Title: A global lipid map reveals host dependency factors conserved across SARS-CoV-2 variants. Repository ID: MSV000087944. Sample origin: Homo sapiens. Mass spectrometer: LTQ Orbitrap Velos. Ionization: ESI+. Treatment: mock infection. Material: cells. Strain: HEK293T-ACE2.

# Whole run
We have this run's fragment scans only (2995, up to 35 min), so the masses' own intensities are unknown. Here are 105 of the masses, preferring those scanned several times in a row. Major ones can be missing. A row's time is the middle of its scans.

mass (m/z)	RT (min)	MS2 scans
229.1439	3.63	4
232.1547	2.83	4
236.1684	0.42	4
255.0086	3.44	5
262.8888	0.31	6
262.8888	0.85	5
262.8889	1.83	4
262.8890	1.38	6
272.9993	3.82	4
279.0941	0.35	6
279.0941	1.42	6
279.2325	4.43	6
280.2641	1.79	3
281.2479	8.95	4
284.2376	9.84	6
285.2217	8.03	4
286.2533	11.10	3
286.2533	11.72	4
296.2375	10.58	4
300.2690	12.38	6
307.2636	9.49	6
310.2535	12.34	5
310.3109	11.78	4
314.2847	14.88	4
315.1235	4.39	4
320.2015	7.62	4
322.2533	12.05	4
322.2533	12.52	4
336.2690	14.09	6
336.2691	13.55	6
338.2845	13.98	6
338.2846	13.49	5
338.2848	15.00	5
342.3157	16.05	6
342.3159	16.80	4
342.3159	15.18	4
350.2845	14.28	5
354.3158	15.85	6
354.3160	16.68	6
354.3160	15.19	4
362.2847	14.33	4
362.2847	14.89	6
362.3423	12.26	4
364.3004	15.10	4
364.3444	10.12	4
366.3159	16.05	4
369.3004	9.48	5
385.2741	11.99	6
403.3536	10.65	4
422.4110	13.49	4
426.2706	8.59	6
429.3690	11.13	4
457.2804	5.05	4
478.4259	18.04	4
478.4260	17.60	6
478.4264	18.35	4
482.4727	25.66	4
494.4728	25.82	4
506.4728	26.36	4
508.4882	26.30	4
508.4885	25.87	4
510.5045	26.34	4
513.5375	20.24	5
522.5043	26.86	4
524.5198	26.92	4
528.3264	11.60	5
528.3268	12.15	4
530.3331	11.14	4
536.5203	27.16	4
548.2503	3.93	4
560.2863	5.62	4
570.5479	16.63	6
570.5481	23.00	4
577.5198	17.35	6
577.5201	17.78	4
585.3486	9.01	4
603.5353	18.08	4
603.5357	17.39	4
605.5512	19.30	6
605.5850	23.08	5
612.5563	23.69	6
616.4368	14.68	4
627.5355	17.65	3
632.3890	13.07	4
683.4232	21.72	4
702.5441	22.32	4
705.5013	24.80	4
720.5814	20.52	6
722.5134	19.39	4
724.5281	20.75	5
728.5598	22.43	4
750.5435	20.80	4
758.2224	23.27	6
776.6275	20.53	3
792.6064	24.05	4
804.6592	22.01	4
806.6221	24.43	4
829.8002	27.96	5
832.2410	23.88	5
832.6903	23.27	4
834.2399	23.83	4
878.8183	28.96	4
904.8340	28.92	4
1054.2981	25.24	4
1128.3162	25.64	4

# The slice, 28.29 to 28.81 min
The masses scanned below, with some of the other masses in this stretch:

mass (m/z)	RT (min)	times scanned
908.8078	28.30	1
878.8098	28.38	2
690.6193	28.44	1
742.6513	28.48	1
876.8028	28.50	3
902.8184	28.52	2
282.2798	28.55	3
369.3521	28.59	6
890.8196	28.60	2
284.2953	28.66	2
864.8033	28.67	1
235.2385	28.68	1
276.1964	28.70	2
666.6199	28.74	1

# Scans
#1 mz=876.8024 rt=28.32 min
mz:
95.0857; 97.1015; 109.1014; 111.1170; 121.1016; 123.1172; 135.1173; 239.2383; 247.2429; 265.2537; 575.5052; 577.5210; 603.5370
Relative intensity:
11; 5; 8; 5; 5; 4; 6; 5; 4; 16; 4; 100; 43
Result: Assigned product ions: 603.5370 C39H71O4+, 577.5210 C37H69O4+. Lipid: TG 52:2 (C55H102O6, [M+NH4]+).

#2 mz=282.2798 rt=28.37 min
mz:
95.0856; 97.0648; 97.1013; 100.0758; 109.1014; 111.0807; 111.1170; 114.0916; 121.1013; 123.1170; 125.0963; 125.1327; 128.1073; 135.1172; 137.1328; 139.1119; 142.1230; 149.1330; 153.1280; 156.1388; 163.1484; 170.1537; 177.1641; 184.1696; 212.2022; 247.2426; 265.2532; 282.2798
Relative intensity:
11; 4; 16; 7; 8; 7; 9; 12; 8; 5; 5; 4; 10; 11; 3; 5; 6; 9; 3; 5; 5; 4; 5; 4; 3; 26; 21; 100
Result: Fragment formulas: 265.2532 C18H33O+, 247.2426 C18H31+, 97.1013 C7H13+. [M+H]+ of FA 18:1 amide, C18H35NO; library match, given at the level the spectrum supports. Double-bond position and branching are not determined. Belongs to fatty acid amide.

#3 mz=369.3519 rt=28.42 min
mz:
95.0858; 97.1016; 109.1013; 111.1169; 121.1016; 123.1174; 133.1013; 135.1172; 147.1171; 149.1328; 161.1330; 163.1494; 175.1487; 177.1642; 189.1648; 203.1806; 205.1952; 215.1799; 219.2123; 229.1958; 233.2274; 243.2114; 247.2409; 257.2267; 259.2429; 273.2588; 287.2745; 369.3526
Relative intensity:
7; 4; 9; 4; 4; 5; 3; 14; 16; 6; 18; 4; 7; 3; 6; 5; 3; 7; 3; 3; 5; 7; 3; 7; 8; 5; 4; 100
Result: Assigned ions: 161.1330 C12H17+, 147.1171 C11H15+, 135.1172 C10H15+. Ion formula C27H45+; adduct and structure open. Likely class: Steroids and steroid derivatives.

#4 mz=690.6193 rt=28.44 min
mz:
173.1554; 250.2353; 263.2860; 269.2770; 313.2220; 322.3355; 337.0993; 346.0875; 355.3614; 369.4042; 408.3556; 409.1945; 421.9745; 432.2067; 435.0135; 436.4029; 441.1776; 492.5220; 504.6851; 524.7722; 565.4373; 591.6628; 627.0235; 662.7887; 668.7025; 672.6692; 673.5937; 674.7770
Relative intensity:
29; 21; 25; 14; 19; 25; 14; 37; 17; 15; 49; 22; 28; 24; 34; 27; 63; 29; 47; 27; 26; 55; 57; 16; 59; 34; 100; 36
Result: Tentatively the lipid CE 20:4 (C47H76O2, [M+NH4]+).

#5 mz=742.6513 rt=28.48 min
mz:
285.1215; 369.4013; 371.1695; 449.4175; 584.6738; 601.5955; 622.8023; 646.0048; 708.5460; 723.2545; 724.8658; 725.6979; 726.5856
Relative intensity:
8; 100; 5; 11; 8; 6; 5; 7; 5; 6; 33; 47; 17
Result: Ion formula probably C51H84NO2+. This scan alone may not settle the call. Some main peaks are unassigned, so the spectrum may be mixed.

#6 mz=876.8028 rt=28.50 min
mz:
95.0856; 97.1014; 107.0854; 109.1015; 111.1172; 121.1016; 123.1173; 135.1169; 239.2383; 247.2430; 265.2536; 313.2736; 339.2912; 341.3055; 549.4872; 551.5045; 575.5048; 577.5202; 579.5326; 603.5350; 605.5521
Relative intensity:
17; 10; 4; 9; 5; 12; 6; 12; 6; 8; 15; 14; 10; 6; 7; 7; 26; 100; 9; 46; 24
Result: Assigned ions: 605.5521 C39H73O4+, 603.5350 C39H71O4+, 577.5202 C37H69O4+, 575.5048 C37H67O4+. Level 3: TG 52:2 | C55H102O6 | [M+NH4]+. Only the total of carbons and double bonds is known.

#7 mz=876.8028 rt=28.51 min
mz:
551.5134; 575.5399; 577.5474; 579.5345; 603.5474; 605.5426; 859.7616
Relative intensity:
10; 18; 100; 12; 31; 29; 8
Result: Ion formula C55H106NO6+; adduct and structure open. This scan alone may not settle the call.

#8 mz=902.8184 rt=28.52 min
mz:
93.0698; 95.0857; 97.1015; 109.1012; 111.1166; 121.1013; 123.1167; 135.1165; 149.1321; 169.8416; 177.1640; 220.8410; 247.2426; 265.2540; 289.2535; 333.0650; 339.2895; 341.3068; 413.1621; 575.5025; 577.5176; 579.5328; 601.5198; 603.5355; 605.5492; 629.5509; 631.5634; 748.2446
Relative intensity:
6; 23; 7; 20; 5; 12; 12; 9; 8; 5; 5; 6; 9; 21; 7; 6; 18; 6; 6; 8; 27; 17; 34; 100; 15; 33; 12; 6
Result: Assigned ions: 629.5509 C41H73O4+, 603.5355 C39H71O4+, 601.5198 C39H69O4+, 265.2540 C18H33O+, 109.1012 C8H13+, 95.0857 C7H11+. Level 3: TG 54:3 | C57H104O6 | [M+NH4]+.

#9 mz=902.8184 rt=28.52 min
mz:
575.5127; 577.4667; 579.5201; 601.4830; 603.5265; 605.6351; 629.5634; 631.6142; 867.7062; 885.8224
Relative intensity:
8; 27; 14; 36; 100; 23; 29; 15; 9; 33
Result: Ion formula C57H108NO6+; adduct and structure open.

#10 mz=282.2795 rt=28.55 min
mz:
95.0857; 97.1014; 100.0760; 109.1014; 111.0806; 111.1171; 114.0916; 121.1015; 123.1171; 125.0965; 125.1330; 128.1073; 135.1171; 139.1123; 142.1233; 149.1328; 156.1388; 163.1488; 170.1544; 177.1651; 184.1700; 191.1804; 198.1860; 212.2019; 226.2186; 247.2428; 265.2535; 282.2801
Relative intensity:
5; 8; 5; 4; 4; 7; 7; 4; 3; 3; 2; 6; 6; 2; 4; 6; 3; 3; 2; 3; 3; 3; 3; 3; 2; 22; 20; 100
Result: Assigned ions: 265.2535 C18H33O+, 247.2428 C18H31+. Tentatively the lipid FA 18:1 amide (C18H35NO, [M+H]+).

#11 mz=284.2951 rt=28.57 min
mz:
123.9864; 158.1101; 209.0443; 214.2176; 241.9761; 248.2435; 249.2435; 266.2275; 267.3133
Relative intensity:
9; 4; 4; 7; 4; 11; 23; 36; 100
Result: Ion formula probably C18H38NO+. Some main peaks are unassigned, so the spectrum may be mixed.

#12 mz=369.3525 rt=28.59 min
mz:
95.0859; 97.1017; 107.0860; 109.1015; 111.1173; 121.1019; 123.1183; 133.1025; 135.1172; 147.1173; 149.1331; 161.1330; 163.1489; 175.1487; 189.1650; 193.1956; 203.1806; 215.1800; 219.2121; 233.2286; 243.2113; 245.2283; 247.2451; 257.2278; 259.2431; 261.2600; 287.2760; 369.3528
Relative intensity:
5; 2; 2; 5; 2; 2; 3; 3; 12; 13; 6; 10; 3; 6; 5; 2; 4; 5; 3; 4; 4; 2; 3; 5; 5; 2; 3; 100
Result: Fragments: 161.1330 C12H17+, 149.1331 C11H17+, 147.1173 C11H15+, 135.1172 C10H15+. Ion formula C27H45+; adduct and structure open. Likely class: Steroids and steroid derivatives.

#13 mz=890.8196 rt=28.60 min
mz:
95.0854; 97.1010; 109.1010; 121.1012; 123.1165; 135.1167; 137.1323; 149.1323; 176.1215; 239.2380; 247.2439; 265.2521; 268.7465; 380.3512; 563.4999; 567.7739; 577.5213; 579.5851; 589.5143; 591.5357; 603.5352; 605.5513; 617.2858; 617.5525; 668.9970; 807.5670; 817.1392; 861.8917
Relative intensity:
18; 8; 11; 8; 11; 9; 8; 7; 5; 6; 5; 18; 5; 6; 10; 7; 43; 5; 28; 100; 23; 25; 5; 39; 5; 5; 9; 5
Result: Assigned ions: 617.5525 C40H73O4+, 591.5357 C38H71O4+, 577.5213 C37H69O4+. [M+NH4]+ of TG 53:2, C56H104O6 (rule-based lipid annotation). Only the total of carbons and double bonds is known.

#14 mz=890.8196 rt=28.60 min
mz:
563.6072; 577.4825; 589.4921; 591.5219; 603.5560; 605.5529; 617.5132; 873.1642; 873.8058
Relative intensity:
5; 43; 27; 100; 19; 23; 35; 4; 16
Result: Fragments: 605.5529 C39H73O4+, 603.5560 C36H75O6+, 577.4825 C36H65O5+. Ion formula probably C56H108NO6+. Likely class: Glycerolipids.

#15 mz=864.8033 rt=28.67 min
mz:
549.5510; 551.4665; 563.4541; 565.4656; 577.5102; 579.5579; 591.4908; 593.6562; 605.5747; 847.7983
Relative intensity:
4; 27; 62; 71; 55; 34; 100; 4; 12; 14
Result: Ion formula probably C54H106NO6+.

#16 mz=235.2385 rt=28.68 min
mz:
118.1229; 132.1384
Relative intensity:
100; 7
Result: Ion formula probably C12H31N2O2+. This scan alone may not settle the call.

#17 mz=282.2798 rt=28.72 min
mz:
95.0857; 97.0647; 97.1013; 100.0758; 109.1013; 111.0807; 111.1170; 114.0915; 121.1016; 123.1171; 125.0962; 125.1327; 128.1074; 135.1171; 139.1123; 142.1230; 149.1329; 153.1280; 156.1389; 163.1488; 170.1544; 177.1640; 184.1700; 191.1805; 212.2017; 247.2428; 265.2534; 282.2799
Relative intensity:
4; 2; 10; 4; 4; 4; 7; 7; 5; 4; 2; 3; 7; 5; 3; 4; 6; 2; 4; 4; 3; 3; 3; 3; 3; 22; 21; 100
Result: Assigned product ions: 265.2534 C18H33O+, 247.2428 C18H31+, 97.1013 C7H13+. C18H35NO, seen as [M+H]+: FA 18:1 amide. Compound class: fatty acid amide.

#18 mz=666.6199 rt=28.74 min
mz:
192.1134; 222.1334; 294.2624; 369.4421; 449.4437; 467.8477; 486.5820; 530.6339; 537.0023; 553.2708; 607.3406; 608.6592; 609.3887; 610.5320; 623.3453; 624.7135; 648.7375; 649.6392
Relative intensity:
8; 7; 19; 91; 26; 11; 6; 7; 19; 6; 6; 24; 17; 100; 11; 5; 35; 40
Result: Ion formula probably C45H80NO2+. This scan alone may not settle the call.

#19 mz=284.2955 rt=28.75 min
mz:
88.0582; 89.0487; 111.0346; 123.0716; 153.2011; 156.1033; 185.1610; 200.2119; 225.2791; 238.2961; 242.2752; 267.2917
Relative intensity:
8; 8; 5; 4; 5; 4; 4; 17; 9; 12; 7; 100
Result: Ion formula C18H38NO+; adduct and structure open.

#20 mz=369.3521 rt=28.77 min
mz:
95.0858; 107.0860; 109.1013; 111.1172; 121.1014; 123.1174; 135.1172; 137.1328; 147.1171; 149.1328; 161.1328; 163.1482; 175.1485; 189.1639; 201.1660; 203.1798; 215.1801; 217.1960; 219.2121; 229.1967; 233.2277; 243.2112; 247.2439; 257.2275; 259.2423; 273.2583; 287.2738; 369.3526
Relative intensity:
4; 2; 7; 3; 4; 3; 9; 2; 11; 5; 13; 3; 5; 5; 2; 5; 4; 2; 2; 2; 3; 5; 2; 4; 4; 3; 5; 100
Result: Assigned ions: 161.1328 C12H17+, 147.1171 C11H15+. Ion formula C27H45+; adduct and structure open. Likely class: Steroids and steroid derivatives.

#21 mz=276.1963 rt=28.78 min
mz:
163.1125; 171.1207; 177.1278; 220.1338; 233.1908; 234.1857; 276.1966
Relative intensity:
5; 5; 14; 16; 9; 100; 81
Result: Ion formula C17H26NO2+; adduct and structure open.

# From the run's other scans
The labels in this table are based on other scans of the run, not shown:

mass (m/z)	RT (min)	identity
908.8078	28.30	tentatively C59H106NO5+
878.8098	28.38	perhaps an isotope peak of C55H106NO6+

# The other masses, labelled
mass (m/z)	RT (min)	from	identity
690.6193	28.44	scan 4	tentatively CE 20:4, C47H76O2 [M+NH4]+
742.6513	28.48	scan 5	tentatively C51H84NO2+ (the spectrum may be mixed)
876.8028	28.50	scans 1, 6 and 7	TG 52:2, C55H102O6 [M+NH4]+
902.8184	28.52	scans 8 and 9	TG 54:3, C57H104O6 [M+NH4]+
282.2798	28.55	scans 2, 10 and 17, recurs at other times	putatively FA 18:1 amide, C18H35NO [M+H]+, usually a lab contaminant (perhaps background, or a peak's tail)
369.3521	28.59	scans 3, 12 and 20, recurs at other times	C27H45+ (perhaps background, or a peak's tail)
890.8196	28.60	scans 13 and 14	TG 53:2, C56H104O6 [M+NH4]+
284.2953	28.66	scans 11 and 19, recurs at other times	tentatively C18H38NO+ (the spectrum may be mixed) (perhaps background, or a peak's tail)
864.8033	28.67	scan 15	tentatively C54H106NO6+
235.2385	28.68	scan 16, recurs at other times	tentatively C12H31N2O2+ (perhaps background, or a peak's tail)
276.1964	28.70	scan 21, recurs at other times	C17H26NO2+ (perhaps background, or a peak's tail)
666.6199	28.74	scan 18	tentatively C45H80NO2+